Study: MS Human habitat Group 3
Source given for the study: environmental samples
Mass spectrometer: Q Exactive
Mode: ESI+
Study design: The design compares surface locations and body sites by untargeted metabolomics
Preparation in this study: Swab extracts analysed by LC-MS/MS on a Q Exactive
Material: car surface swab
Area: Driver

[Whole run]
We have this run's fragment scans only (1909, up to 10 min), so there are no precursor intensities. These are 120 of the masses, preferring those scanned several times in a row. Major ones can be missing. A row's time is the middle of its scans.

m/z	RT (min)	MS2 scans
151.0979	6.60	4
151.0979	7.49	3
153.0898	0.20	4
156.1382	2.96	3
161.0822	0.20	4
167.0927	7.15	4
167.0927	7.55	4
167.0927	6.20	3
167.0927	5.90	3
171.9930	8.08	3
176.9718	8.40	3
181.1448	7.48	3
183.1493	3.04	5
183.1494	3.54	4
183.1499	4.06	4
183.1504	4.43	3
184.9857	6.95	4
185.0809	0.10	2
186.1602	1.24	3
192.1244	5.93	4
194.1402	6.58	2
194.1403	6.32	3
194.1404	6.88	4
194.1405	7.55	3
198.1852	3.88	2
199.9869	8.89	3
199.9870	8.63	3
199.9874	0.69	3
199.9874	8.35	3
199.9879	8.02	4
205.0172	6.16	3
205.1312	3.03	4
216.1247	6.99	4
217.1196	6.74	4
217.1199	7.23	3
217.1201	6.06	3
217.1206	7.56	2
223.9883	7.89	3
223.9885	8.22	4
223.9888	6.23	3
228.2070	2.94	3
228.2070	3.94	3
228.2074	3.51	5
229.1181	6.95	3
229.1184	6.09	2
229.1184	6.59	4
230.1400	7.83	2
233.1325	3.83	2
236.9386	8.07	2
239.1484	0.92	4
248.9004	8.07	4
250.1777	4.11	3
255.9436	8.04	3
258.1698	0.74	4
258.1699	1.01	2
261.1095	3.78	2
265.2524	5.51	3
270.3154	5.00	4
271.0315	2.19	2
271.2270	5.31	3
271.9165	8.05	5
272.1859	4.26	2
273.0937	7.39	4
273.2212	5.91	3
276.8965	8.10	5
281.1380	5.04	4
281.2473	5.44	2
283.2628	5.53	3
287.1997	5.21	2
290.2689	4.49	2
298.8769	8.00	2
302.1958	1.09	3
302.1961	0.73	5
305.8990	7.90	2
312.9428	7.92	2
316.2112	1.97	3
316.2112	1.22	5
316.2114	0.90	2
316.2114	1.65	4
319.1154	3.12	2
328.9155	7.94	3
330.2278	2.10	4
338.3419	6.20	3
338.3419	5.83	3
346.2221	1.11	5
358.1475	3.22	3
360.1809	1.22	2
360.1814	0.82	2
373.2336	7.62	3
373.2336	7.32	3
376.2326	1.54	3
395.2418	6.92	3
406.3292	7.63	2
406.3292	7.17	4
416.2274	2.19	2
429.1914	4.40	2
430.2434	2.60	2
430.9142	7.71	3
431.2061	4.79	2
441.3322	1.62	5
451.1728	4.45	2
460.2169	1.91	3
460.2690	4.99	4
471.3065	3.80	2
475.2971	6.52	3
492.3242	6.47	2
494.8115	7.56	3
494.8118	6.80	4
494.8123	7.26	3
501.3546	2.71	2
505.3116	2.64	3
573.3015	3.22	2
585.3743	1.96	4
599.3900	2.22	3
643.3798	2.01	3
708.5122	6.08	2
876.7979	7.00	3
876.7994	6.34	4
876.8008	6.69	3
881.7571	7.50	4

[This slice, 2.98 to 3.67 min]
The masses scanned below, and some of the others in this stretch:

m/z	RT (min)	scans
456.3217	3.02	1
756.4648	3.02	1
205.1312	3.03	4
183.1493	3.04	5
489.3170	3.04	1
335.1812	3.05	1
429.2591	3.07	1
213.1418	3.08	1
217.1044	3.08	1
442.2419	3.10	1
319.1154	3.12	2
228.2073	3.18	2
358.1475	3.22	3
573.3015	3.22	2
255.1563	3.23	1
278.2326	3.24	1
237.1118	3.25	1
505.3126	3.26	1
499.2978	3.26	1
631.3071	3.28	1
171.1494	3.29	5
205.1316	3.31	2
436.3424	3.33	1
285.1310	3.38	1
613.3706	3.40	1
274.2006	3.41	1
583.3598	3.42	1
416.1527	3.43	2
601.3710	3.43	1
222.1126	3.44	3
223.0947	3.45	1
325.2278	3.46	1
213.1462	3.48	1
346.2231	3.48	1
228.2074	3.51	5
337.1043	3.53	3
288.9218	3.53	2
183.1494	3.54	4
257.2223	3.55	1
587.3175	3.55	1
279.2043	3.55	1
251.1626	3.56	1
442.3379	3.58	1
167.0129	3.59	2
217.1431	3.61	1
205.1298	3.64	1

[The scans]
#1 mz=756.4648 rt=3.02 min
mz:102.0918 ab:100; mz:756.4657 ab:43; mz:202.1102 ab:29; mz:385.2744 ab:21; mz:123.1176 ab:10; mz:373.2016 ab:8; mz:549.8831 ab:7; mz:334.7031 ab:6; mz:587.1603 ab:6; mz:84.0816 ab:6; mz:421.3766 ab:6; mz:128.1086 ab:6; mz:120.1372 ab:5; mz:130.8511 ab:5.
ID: Low-mass fragments fit 123.1176 C9H15+, 102.0918 C5H12NO+, 84.0816 C5H10N+. No confident formula. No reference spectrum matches.

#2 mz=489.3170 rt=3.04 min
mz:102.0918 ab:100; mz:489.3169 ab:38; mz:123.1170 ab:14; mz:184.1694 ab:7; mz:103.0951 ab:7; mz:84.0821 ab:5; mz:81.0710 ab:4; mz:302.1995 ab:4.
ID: Low-mass fragments fit 123.1170 C9H15+, 102.0918 C5H12NO+. Ranked ion formulas (unconfirmed): C24H45N2O8+ 0.24. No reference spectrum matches.

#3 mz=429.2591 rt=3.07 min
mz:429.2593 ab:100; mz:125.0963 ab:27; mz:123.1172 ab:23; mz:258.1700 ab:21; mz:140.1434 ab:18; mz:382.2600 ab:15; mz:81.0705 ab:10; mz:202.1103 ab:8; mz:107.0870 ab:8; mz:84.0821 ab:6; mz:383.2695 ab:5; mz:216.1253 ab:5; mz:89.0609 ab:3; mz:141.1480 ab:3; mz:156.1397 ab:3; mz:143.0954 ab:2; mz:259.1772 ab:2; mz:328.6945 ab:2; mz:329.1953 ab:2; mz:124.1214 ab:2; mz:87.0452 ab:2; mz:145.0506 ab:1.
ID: Low-mass fragments fit 140.1434 C9H18N+, 125.0963 C8H13O+, 123.1172 C9H15+, 81.0705 C6H9+. Ranked ion formulas (unconfirmed): C21H37N2O7+ 0.25. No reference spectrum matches.

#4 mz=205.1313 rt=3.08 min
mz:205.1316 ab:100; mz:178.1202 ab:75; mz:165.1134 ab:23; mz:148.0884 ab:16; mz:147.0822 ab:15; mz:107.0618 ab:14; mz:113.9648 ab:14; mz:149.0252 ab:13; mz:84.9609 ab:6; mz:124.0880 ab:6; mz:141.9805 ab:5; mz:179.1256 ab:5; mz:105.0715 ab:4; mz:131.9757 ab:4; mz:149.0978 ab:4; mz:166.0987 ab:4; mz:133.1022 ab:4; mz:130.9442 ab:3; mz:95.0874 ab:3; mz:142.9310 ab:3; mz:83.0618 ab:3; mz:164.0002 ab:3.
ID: Composition C10H18N2NaO+; not identified further. This scan alone may not settle the call.
Annotated peaks: 133.1022 C10H13+; 178.1202 C9H17NNaO+ (HCN lost); 205.1316 C10H18N2NaO+ (precursor)

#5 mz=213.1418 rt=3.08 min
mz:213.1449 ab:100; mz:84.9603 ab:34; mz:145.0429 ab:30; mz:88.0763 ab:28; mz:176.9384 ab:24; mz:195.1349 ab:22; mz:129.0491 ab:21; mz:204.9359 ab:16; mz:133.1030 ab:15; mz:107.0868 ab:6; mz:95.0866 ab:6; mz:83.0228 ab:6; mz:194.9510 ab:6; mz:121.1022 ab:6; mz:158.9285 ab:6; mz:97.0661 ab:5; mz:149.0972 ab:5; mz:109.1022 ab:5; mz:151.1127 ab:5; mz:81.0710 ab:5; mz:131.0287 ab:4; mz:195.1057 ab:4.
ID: Low-mass fragments fit 121.1022 C9H13+. No confident formula. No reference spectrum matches.

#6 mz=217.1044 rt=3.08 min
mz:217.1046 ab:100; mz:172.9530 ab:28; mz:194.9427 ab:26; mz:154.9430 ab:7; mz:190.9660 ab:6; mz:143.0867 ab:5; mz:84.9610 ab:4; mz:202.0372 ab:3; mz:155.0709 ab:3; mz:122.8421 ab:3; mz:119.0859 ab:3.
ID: Low-mass fragments fit 119.0859 C9H11+. No confident formula. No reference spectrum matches.

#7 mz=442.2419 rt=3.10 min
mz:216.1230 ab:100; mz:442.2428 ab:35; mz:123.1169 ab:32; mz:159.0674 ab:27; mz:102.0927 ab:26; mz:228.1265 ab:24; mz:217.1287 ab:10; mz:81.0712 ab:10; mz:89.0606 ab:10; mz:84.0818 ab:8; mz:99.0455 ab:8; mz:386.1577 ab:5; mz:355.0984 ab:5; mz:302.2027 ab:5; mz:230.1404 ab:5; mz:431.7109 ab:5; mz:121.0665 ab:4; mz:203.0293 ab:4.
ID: Low-mass fragments fit 123.1169 C9H15+, 89.0606 C4H9O2+. No confident formula. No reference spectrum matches.

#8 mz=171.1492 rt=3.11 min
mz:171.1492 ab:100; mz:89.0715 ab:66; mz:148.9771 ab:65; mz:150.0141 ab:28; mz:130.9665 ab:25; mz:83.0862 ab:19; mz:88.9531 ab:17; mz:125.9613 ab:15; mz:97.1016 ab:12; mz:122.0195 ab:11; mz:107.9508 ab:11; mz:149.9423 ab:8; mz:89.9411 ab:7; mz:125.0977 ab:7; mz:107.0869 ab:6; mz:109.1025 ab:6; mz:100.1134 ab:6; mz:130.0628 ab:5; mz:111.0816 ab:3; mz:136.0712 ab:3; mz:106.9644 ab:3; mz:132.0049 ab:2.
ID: Best ion formula, uncertain: C9H19N2O+.

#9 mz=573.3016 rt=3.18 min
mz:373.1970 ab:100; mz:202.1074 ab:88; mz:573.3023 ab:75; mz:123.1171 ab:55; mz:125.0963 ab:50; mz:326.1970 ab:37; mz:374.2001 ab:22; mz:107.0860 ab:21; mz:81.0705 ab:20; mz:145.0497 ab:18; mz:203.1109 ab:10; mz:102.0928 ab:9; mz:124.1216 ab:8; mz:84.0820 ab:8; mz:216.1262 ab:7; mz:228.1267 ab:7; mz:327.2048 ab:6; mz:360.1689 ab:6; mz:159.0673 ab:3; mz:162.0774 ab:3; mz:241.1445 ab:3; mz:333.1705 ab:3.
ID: Low-mass fragments fit 125.0963 C8H13O+, 123.1171 C9H15+, 107.0860 C8H11+, 81.0705 C6H9+. No confident formula. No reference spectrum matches.

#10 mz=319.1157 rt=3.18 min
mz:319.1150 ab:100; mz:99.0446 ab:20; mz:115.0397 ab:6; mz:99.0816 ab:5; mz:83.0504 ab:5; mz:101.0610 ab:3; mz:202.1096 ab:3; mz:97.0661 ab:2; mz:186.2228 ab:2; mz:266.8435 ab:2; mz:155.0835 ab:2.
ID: Low-mass fragments fit 115.0397 C5H7O3+, 99.0446 C5H7O2+. Ranked ion formulas (unconfirmed): C10H24O9P+ 0.15. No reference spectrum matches.

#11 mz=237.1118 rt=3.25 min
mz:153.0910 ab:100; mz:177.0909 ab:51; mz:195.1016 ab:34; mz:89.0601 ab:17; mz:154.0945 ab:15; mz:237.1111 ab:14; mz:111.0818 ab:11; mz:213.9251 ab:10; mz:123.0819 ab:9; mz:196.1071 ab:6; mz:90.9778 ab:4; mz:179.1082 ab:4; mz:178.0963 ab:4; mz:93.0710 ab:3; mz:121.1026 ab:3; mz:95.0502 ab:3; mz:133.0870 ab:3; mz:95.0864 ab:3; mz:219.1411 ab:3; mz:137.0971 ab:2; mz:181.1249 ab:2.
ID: C13H17O4+; most likely C13H16O4 as [M+H]+. No structure assigned.
Chance of each structure for C13H16O4 [M+H]+: (3-acetyl-4-hydroxy-2,5,6-trimethylphenyl) acetate, CC(=O)Oc1c(C)c(C)c(O)c(C(C)=O)c1C 0.07; (4-acetyloxy-2,3,5-trimethylphenyl) acetate, CC(=O)Oc1cc(C)c(OC(C)=O)c(C)c1C 0.05; (2-acetyloxy-3,4,5-trimethylphenyl) acetate, CC(=O)Oc1cc(C)c(C)c(C)c1OC(C)=O 0.03; CC(=O)C(=CC=CC(C(C)=O)=C(C)O)C(C)=O (in silico) 0.03; not listed 0.82
Annotated peaks: 89.0601 C4H9O2+; 153.0910 C9H13O2+ (C4H4O2 lost); 177.0909 C11H13O2+ (C2H4O2 lost); 195.1016 C11H15O3+ (C2H2O lost); 237.1111 C13H17O4+ (precursor)

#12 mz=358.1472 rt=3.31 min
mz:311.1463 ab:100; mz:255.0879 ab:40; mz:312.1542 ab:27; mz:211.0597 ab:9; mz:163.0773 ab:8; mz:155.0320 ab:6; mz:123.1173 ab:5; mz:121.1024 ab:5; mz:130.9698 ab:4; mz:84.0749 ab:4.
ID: Best ion formula, uncertain: C14H25NNaO8+. This ion alone may not settle the call.

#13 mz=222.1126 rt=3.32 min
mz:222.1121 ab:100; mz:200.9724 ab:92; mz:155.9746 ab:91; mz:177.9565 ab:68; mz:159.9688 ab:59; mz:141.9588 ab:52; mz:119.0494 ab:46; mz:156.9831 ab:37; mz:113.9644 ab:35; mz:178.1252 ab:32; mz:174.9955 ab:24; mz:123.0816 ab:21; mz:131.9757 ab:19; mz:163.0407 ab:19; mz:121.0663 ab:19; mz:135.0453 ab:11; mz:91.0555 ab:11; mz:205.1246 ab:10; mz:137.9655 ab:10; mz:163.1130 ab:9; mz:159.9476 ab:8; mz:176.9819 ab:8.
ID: Composition C12H16NO3+; not identified further. This scan alone may not settle the call. Some main peaks are unassigned, so the spectrum may be mixed.

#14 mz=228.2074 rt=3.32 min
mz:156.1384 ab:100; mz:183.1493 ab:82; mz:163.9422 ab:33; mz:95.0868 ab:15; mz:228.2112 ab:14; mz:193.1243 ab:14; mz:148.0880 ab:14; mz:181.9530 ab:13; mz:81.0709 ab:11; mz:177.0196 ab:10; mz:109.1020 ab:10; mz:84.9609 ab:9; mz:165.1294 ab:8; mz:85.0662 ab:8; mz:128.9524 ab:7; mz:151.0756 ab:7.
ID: Best ion formula, uncertain: C12H26N3O+. The call may need more than this one scan.
Annotated peaks: 81.0709 C6H9+; 109.1020 C8H13+; 156.1384 C9H18NO+ (C3H8N2 lost); 183.1493 C10H19N2O+ (C2H7N lost)

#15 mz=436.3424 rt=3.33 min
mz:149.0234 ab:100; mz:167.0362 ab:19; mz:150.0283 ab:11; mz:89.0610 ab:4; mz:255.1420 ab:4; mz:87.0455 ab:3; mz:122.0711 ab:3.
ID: C26H46NO4+; most likely C26H42O4 as [M+NH4]+. No structure assigned. Class: Benzene and substituted derivatives.
Chance of each structure for C26H42O4 [M+NH4]+: Dinonyl phthalate, CCCCCCCCCOC(=O)c1ccccc1C(=O)OCCCCCCCCC 0.10; dinonan-2-yl benzene-1,3-dicarboxylate, CCCCCCCC(C)OC(=O)c1cccc(C(=O)OC(C)CCCCCCC)c1 0.03; Di(2,6-dimethyl-4-heptyl) phthalate, CC(C)CC(CC(C)C)OC(=O)c1ccccc1C(=O)OC(CC(C)C)CC(C)C 0.03; not listed 0.84
Annotated peaks: 149.0234 C8H5O3+

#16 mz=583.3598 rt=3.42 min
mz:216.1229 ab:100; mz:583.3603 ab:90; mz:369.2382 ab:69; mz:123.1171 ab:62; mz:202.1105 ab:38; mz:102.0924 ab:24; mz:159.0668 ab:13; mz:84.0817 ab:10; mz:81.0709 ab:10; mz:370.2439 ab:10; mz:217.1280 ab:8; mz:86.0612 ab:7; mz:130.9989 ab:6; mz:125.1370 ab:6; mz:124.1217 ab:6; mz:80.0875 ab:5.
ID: Low-mass fragments fit 159.0668 C8H7N4+, 123.1171 C9H15+. No confident formula. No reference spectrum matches.

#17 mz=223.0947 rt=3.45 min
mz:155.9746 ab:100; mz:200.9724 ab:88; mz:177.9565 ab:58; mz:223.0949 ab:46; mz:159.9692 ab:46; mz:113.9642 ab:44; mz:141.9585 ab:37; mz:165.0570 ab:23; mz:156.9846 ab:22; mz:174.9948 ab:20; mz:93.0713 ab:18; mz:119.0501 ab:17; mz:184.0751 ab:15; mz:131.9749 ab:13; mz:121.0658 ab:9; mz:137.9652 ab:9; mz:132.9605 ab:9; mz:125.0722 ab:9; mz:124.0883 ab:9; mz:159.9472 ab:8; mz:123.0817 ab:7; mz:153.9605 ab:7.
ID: C10H16NaO4+; most likely C10H16O4 as [M+Na]+. No structure assigned. Some main peaks are unassigned, so the spectrum may be mixed.

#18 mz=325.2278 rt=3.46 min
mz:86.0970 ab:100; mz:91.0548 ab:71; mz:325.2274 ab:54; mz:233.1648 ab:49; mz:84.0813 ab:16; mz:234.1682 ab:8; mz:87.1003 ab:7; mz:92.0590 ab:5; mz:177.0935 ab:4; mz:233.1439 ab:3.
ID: Composition C21H29N2O+; not identified further. Class: Carboxylic acids and derivatives.
Annotated peaks: 84.0813 C5H10N+; 86.0970 C5H12N+; 91.0548 C7H7+; 233.1648 C14H21N2O+ (C7H8 lost); 325.2274 C21H29N2O+ (precursor)

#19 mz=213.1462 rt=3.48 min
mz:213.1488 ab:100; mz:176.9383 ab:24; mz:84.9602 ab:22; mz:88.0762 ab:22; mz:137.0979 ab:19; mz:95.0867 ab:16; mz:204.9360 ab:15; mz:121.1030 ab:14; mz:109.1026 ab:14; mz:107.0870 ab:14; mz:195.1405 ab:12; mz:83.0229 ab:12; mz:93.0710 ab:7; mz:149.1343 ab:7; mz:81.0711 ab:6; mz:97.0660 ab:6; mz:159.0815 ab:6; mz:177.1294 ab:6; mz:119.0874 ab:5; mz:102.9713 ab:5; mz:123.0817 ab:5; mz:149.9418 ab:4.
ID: No confident formula. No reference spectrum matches.

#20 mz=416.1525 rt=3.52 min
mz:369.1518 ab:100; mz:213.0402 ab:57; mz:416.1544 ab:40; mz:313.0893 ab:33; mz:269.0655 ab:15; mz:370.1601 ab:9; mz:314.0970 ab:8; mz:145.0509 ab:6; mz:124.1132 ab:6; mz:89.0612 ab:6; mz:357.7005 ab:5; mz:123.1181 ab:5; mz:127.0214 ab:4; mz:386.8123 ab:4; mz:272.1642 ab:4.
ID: Ranked ion formulas (unconfirmed): C16H27NNaO10+ 0.38. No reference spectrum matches.

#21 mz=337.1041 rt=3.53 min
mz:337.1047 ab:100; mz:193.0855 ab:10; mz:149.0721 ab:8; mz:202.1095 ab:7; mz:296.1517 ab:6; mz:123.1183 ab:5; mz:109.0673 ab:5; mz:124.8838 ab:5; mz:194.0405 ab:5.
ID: Composition C18H18NaO5+; not identified further. This ion alone may not settle the call.

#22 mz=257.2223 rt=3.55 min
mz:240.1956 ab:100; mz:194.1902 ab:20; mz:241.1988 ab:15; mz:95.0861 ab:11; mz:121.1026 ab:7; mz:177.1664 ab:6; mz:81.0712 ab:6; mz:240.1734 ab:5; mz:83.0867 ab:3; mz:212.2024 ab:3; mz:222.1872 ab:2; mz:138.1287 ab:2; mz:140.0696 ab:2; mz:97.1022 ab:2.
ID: Best ion formula, uncertain: C14H29N2O2+. This ion alone may not settle the call.
Annotated peaks: 95.0861 C7H11+; 194.1902 C13H24N+ (CH5NO2 lost); 240.1956 C14H26NO2+ (NH3 lost)

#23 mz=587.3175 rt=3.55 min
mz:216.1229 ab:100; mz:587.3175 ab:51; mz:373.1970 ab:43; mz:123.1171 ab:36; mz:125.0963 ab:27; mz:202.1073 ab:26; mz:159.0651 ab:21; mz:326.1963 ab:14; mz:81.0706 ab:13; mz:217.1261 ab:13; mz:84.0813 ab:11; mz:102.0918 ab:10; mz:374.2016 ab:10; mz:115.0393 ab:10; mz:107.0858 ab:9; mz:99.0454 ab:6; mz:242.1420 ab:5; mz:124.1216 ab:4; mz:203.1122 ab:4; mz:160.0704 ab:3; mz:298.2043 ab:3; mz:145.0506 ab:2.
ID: Low-mass fragments fit 125.0963 C8H13O+, 123.1171 C9H15+, 115.0393 C5H7O3+, 107.0858 C8H11+, 102.0918 C5H12NO+, 84.0813 C5H10N+, 81.0706 C6H9+. No confident formula. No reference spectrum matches.

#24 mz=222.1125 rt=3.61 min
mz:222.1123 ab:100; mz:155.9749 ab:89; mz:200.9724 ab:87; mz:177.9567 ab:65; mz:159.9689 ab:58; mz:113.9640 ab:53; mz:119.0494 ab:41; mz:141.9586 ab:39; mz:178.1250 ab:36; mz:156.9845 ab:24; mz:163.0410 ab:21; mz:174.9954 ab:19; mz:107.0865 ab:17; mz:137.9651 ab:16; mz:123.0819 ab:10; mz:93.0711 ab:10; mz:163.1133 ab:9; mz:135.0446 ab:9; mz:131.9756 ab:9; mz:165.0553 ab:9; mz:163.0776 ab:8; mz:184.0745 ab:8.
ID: Composition C12H16NO3+; not identified further. This scan alone may not settle the call. Some main peaks are unassigned, so the spectrum may be mixed.

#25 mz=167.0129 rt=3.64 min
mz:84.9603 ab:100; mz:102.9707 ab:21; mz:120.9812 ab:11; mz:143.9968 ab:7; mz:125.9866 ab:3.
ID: Likely inorganic or metal-containing ion.

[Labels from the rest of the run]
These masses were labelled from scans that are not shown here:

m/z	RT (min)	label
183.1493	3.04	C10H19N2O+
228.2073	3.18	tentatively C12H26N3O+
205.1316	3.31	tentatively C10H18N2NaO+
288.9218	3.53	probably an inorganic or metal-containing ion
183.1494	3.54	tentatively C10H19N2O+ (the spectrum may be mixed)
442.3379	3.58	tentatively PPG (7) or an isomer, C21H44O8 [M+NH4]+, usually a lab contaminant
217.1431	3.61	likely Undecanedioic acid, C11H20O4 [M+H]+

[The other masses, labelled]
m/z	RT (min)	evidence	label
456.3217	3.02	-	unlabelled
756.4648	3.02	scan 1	unlabelled
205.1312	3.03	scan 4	probably C10H18N2NaO+
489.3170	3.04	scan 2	unlabelled
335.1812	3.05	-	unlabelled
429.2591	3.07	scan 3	unlabelled
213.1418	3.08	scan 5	unlabelled
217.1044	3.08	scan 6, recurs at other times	unlabelled (perhaps background, or a peak's tail)
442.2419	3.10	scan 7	unlabelled
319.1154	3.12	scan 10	unlabelled
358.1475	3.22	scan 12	tentatively C14H25NNaO8+
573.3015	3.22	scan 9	unlabelled
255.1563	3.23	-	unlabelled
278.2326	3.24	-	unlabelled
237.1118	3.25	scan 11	probably C13H16O4 [M+H]+
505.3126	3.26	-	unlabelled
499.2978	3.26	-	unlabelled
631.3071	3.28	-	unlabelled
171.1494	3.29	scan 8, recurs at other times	tentatively C9H19N2O+ (perhaps background, or a peak's tail)
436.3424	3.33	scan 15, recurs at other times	probably C26H42O4 [M+NH4]+ (perhaps background, or a peak's tail)
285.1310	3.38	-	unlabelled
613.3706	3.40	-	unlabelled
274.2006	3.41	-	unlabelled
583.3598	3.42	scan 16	unlabelled
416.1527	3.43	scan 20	unlabelled
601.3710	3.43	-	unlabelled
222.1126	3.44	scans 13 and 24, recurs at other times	probably C12H16NO3+ (the spectrum may be mixed) (perhaps background, or a peak's tail)
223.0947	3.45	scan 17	probably C10H16O4 [M+Na]+ (the spectrum may be mixed)
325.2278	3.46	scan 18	C21H29N2O+
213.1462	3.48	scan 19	unlabelled
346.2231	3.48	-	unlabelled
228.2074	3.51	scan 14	tentatively C12H26N3O+
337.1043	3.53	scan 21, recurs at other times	probably C18H18NaO5+ (perhaps background, or a peak's tail)
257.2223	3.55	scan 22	tentatively C14H29N2O2+
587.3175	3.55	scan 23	unlabelled
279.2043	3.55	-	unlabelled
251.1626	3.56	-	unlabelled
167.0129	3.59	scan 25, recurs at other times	probably an inorganic or metal-containing ion (perhaps background, or a peak's tail)
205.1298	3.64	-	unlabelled